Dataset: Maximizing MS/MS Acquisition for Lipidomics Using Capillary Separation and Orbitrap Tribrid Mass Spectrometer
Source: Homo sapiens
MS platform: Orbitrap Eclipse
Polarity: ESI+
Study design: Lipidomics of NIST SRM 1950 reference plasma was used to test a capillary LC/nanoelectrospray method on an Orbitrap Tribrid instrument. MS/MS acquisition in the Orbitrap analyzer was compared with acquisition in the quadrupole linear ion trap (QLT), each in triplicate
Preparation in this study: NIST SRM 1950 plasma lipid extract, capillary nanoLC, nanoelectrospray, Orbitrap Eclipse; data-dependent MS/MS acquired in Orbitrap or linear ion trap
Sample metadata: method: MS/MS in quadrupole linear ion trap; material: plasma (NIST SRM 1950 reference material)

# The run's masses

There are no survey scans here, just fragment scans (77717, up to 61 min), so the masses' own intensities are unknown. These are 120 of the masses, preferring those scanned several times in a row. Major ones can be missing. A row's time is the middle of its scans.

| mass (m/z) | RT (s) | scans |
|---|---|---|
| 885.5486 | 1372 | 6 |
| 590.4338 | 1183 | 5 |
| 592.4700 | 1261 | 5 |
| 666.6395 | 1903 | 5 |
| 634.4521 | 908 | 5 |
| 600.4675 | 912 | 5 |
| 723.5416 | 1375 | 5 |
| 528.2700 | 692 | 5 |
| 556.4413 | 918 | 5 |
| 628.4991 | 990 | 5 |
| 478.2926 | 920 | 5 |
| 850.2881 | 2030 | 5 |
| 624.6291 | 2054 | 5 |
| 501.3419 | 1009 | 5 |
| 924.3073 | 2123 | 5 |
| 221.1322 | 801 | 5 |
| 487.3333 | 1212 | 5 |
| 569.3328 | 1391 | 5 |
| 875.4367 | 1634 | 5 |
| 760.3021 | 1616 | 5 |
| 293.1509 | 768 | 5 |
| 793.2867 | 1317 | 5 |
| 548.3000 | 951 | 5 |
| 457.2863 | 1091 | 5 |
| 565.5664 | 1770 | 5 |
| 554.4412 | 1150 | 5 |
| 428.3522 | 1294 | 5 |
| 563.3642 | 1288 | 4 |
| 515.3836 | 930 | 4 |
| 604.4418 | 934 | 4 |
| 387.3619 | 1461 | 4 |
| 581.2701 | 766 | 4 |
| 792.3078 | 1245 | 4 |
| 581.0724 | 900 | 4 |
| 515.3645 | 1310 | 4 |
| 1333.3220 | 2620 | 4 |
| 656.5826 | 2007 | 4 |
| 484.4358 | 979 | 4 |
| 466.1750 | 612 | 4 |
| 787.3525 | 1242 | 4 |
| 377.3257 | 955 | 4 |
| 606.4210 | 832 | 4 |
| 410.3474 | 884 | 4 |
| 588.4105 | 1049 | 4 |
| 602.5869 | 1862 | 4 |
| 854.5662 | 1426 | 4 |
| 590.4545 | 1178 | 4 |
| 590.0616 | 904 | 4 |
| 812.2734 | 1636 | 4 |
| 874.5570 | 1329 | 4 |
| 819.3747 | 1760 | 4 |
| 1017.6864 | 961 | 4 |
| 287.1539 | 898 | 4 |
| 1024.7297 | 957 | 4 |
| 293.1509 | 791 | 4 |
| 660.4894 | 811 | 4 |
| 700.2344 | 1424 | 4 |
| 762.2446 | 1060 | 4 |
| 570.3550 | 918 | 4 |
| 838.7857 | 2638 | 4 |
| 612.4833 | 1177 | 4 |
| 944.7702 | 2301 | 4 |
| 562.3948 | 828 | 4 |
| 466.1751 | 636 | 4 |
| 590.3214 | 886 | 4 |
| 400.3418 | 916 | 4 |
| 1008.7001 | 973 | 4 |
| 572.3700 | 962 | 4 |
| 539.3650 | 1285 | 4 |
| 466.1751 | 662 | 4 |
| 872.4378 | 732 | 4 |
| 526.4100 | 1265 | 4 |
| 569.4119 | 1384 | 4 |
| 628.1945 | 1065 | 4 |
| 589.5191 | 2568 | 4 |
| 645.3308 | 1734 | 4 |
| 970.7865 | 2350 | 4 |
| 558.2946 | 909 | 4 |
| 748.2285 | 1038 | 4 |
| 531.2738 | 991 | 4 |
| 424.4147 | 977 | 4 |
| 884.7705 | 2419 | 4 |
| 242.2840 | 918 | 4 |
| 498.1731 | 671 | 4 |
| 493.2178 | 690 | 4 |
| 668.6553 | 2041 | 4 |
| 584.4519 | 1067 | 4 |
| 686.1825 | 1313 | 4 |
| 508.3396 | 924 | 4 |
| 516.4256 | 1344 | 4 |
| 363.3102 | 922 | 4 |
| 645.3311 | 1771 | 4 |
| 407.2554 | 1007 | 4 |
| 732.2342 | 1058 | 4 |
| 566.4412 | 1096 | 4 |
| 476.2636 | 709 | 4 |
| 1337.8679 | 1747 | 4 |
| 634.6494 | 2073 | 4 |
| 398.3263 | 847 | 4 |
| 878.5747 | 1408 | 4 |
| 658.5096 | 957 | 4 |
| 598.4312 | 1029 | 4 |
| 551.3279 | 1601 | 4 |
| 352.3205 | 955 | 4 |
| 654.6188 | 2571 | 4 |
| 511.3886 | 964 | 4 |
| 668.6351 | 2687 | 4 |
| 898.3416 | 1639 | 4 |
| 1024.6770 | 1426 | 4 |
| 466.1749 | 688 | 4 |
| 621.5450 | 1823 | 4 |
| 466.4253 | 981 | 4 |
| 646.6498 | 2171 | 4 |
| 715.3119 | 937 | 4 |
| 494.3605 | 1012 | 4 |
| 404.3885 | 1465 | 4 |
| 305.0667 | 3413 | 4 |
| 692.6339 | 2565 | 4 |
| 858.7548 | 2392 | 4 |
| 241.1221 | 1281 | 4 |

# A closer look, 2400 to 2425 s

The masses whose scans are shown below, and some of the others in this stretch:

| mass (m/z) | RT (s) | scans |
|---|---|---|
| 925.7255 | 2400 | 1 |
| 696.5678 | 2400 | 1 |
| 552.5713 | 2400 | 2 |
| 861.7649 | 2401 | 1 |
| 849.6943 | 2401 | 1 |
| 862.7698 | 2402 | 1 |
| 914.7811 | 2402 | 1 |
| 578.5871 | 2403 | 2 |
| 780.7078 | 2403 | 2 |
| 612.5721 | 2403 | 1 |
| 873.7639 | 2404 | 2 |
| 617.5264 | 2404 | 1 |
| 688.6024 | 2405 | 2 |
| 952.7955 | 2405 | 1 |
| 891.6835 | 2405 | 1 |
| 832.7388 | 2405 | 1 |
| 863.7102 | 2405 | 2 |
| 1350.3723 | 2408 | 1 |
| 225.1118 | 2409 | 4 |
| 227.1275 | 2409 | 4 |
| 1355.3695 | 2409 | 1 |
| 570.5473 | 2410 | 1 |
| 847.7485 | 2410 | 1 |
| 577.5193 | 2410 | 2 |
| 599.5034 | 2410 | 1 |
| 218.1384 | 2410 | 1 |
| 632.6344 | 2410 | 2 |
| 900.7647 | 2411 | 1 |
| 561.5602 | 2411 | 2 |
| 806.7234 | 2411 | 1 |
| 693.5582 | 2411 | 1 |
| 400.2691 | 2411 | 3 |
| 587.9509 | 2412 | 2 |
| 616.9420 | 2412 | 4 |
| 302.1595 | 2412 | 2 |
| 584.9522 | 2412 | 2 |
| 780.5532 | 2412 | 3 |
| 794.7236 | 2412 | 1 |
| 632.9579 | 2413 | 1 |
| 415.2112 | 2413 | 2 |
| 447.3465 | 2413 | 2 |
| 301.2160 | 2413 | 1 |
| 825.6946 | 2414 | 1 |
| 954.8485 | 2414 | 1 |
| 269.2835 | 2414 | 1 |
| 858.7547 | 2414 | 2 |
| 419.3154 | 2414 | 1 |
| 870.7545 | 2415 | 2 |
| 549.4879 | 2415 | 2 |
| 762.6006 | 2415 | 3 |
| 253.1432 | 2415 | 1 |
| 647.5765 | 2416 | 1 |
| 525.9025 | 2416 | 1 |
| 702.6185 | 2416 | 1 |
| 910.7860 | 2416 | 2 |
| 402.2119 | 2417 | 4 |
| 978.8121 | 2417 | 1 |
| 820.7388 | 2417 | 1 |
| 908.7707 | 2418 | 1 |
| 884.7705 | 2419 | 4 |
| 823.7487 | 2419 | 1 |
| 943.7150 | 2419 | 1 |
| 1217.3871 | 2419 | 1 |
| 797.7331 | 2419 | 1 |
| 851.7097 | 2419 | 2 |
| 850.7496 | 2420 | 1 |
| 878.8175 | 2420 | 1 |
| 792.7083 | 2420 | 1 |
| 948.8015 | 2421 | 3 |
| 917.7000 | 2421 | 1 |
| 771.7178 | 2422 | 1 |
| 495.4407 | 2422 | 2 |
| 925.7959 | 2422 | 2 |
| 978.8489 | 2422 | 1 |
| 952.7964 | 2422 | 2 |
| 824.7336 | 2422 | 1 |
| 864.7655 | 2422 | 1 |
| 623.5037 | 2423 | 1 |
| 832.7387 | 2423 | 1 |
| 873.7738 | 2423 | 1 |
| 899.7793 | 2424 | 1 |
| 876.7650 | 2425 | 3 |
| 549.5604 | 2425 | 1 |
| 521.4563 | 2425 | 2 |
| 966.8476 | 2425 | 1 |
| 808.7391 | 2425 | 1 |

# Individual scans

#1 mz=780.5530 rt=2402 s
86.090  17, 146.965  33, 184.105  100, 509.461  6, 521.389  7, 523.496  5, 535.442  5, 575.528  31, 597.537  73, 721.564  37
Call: Tentative composition C42H80NNaO8P+. This ion alone may not settle the call.

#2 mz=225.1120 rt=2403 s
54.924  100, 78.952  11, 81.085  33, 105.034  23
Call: Ion formula C12H17O4+; adduct and structure open. This scan alone may not settle the call. Much of the strong signal is not assigned to this ion.

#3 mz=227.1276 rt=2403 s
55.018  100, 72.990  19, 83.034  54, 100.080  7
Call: Ion C12H19O4+, likely [M+H]+ of C12H18O4; structure open. This scan alone may not settle the call.
Chance of each structure for C12H18O4 [M+H]+: 1,6-Bis(acryloyloxy)hexane, C=CC(=O)OCCCCCCOC(=O)C=C: 44%; (3-methyl-5-prop-2-enoyloxypentyl) prop-2-enoate, C=CC(=O)OCCC(C)CCOC(=O)C=C: 7%; 2-prop-2-enoyloxyhexyl prop-2-enoate, C=CC(=O)OCC(CCCC)OC(=O)C=C: 4%; 5-prop-2-enoyloxyhexyl prop-2-enoate, C=CC(=O)OCCCCC(C)OC(=O)C=C: 4%; not listed: 41%
Peaks: m/z 55.018 C3H3O+

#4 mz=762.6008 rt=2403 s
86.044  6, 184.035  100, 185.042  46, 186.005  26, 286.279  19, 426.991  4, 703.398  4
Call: Tentative composition C42H85NO8P+.

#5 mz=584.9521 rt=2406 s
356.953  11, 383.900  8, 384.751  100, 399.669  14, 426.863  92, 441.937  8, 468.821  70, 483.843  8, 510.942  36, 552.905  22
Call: Likely inorganic or metal-containing ion.

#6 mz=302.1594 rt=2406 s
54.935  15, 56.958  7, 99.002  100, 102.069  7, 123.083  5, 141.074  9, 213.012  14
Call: Tentative composition C14H24NO6+. This scan alone may not settle the call. Much of the strong signal is not assigned to this ion.

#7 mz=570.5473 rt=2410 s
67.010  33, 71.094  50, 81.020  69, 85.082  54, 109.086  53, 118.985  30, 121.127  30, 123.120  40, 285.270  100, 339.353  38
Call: No annotation.

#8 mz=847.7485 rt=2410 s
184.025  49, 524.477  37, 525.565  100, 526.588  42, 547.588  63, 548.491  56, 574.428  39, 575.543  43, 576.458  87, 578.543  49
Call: Tentative composition C52H99N2O6+. This ion alone may not settle the call.

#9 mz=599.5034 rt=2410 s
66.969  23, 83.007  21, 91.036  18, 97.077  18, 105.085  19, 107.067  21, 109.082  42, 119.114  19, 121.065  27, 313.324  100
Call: No confident match or formula.

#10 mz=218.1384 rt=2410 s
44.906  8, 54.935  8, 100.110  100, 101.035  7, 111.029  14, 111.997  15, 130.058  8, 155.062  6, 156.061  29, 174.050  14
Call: Tentative composition C10H20NO4+. Much of the strong signal is not assigned to this ion.

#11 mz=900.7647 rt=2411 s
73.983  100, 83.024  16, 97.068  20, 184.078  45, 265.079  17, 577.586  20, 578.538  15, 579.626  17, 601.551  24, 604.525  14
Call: Tentative composition C56H102NO7+. Much of the strong signal is not assigned to this ion.

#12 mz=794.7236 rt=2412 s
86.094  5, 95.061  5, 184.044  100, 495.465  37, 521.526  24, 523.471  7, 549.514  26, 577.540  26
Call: Tentative composition C49H96NO6+.

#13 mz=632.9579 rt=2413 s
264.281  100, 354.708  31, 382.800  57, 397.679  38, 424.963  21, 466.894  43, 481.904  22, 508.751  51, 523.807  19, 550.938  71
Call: Likely inorganic or metal-containing ion.

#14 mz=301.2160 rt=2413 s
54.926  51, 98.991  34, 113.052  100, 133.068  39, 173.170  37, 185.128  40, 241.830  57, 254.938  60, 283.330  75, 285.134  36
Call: Unknown.

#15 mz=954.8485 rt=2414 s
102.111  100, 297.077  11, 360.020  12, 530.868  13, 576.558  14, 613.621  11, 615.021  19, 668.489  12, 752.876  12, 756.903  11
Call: Tentative composition C61H112NO6+.

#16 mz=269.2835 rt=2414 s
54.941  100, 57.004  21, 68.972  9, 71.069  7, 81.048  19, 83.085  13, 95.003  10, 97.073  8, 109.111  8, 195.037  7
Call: Unknown.

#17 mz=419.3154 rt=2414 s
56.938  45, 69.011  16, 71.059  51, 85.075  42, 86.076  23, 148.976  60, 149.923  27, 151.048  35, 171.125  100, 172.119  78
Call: Tentative composition C26H43O4+. This scan alone may not settle the call. Much of the strong signal is not assigned to this ion.

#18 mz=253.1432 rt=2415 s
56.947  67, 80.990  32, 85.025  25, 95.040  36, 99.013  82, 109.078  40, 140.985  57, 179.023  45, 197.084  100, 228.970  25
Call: Unknown.

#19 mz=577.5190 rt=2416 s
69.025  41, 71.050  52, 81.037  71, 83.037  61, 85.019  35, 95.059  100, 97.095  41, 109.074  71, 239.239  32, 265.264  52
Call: Not annotated.

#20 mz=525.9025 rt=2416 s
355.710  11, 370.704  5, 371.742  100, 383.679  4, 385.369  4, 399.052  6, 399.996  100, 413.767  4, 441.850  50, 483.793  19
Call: Likely inorganic or metal-containing ion.

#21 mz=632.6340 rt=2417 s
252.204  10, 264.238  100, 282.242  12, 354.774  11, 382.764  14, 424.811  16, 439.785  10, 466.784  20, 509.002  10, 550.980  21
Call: Likely inorganic or metal-containing ion.

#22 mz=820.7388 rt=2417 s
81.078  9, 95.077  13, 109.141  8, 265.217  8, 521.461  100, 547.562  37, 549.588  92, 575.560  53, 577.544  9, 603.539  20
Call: Tentative composition C51H98NO6+.

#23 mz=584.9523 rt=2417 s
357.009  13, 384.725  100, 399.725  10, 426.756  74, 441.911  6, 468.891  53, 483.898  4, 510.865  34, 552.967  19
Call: Likely inorganic or metal-containing ion.

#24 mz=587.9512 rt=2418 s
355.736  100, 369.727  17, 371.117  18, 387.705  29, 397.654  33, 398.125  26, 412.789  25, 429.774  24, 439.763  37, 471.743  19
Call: Likely inorganic or metal-containing ion.

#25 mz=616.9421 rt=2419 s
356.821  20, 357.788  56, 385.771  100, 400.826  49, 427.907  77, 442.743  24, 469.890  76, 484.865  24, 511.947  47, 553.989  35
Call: Likely inorganic or metal-containing ion.

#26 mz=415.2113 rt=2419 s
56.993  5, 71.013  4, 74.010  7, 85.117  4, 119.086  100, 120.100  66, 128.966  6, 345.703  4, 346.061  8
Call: Tentative composition C24H31O6+.
Chance of each structure: Schizandrin, COc1cc2c(c(OC)c1OC)-c1c(cc(OC)c(OC)c1OC)CC(C)(O)C(C)C2 as [M+H-H2O]+: 19%; Dimethyldibenzylidene sorbitol, Cc1ccc(C2OC3COC(c4ccc(C)c(C)c4)OC3C(C(O)CO)O2)cc1C as [M+H]+: 5%; not listed: 76%
Peaks: m/z 119.086 C9H11+; m/z 71.013 C3H3O2+

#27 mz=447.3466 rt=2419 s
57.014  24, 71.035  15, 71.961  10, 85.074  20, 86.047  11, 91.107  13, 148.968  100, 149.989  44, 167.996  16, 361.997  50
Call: Tentative composition C28H47O4+. Much of the strong signal is not assigned to this ion.

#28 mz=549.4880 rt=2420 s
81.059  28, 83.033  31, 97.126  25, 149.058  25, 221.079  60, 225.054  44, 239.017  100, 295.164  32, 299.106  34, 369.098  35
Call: Tentative composition C35H65O4+. Much of the strong signal is not assigned to this ion.

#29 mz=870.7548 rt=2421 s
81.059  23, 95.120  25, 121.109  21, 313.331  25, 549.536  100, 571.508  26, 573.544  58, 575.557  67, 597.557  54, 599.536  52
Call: Tentative composition C55H100NO6+.
Peaks: m/z 599.536 C40H71O3+; m/z 597.557 C41H73O2+; m/z 573.544 C35H73O5+; m/z 571.508 C38H67O3+; m/z 549.536 C40H69+

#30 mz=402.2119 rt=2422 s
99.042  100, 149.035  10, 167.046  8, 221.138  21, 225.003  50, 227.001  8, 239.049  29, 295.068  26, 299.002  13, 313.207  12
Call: Likely siloxane background ion. This scan alone may not settle the call.

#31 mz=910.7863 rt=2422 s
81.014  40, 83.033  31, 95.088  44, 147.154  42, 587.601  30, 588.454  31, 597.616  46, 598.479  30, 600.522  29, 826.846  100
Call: Tentative composition C58H104NO6+. Much of the strong signal is not assigned to this ion.

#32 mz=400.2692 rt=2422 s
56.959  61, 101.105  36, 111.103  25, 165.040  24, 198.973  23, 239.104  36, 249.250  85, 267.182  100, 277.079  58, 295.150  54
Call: Tentative composition C21H38NO6+. Much of the strong signal is not assigned to this ion.

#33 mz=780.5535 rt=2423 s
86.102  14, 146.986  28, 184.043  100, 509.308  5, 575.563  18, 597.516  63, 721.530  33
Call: Tentatively the lipid PC 36:5 (C44H78NO8P, [M+H]+). This scan alone may not settle the call.

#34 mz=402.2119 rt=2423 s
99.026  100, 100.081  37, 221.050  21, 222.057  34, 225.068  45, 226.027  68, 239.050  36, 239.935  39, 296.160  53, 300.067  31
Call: Likely siloxane background ion. This scan alone may not settle the call.

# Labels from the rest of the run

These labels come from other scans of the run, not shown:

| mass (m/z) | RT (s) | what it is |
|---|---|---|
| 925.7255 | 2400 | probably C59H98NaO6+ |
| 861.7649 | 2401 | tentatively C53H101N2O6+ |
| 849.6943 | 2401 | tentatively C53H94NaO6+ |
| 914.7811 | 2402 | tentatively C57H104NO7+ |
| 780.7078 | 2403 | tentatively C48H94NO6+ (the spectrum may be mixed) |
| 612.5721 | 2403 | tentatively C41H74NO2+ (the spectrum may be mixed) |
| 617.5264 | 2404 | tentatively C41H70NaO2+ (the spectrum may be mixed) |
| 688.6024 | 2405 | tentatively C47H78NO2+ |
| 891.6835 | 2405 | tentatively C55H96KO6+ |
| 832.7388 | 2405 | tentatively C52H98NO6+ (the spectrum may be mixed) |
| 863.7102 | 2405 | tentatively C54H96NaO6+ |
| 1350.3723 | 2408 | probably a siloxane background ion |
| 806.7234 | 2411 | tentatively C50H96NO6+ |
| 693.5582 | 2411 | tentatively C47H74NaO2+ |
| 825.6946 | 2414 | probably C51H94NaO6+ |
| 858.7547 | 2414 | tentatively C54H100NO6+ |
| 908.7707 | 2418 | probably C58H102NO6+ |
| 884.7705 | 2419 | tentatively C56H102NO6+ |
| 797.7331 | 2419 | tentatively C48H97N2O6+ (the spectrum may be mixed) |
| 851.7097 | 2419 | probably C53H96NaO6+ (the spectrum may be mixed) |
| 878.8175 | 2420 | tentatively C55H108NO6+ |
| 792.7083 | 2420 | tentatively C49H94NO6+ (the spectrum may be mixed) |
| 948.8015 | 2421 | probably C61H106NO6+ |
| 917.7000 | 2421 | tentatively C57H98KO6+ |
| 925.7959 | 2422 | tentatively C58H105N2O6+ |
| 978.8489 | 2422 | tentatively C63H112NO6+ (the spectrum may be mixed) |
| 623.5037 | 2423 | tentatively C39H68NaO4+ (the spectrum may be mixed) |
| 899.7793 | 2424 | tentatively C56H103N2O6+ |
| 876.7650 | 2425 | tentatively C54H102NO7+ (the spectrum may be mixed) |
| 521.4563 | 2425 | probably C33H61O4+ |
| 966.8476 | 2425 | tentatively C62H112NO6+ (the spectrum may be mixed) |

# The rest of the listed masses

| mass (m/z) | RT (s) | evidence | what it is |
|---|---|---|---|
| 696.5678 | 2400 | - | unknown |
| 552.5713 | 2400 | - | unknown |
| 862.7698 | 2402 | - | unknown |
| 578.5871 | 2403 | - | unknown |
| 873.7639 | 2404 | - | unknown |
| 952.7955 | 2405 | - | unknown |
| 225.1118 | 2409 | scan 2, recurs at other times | probably C12H17O4+ (the spectrum may be mixed) (perhaps background, or a peak's tail) |
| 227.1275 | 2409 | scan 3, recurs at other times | probably C12H18O4 [M+H]+ (perhaps background, or a peak's tail) |
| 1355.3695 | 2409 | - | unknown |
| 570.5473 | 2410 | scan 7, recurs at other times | unknown (perhaps background, or a peak's tail) |
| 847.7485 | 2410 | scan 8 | tentatively C52H99N2O6+ |
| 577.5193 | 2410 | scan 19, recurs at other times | unknown (perhaps background, or a peak's tail) |
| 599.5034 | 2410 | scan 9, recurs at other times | unknown (perhaps background, or a peak's tail) |
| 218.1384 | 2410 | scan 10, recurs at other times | tentatively C10H20NO4+ (the spectrum may be mixed) (perhaps background, or a peak's tail) |
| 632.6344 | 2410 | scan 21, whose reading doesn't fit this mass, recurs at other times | unknown (perhaps background, or a peak's tail) |
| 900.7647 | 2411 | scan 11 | tentatively C56H102NO7+ (the spectrum may be mixed) |
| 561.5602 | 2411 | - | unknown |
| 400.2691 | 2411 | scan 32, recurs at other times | tentatively C21H38NO6+ (the spectrum may be mixed) (perhaps background, or a peak's tail) |
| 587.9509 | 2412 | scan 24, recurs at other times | probably an inorganic or metal-containing ion (perhaps background, or a peak's tail) |
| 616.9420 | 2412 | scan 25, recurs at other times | probably an inorganic or metal-containing ion (perhaps background, or a peak's tail) |
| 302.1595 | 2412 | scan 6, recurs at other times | tentatively C14H24NO6+ (the spectrum may be mixed) (perhaps background, or a peak's tail) |
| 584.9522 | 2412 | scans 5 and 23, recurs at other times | probably an inorganic or metal-containing ion (perhaps background, or a peak's tail) |
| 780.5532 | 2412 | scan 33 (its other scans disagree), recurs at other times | tentatively PC 36:5, C44H78NO8P [M+H]+ (perhaps background, or a peak's tail) |
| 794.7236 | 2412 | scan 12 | tentatively C49H96NO6+ |
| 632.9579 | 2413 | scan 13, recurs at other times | probably an inorganic or metal-containing ion (perhaps background, or a peak's tail) |
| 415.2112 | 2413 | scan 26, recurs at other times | tentatively C24H31O6+ (perhaps background, or a peak's tail) |
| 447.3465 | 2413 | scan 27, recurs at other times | tentatively C28H47O4+ (the spectrum may be mixed) (perhaps background, or a peak's tail) |
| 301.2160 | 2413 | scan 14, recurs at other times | unknown (perhaps background, or a peak's tail) |
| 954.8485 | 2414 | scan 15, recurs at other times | tentatively C61H112NO6+ (perhaps background, or a peak's tail) |
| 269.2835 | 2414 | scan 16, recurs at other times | unknown (perhaps background, or a peak's tail) |
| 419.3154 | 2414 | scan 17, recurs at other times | tentatively C26H43O4+ (the spectrum may be mixed) (perhaps background, or a peak's tail) |
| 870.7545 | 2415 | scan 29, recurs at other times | tentatively C55H100NO6+ (perhaps background, or a peak's tail) |
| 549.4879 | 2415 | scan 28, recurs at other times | tentatively C35H65O4+ (the spectrum may be mixed) (perhaps background, or a peak's tail) |
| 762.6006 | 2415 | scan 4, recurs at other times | tentatively C42H85NO8P+ (perhaps background, or a peak's tail) |
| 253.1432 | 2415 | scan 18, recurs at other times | unknown (perhaps background, or a peak's tail) |
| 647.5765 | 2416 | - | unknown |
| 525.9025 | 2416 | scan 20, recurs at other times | probably an inorganic or metal-containing ion (perhaps background, or a peak's tail) |
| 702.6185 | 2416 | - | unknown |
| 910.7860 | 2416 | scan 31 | tentatively C58H104NO6+ (the spectrum may be mixed) |
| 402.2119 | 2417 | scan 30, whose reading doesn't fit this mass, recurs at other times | unknown (perhaps background, or a peak's tail) |
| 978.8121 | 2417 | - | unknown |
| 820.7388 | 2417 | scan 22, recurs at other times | tentatively C51H98NO6+ (perhaps background, or a peak's tail) |
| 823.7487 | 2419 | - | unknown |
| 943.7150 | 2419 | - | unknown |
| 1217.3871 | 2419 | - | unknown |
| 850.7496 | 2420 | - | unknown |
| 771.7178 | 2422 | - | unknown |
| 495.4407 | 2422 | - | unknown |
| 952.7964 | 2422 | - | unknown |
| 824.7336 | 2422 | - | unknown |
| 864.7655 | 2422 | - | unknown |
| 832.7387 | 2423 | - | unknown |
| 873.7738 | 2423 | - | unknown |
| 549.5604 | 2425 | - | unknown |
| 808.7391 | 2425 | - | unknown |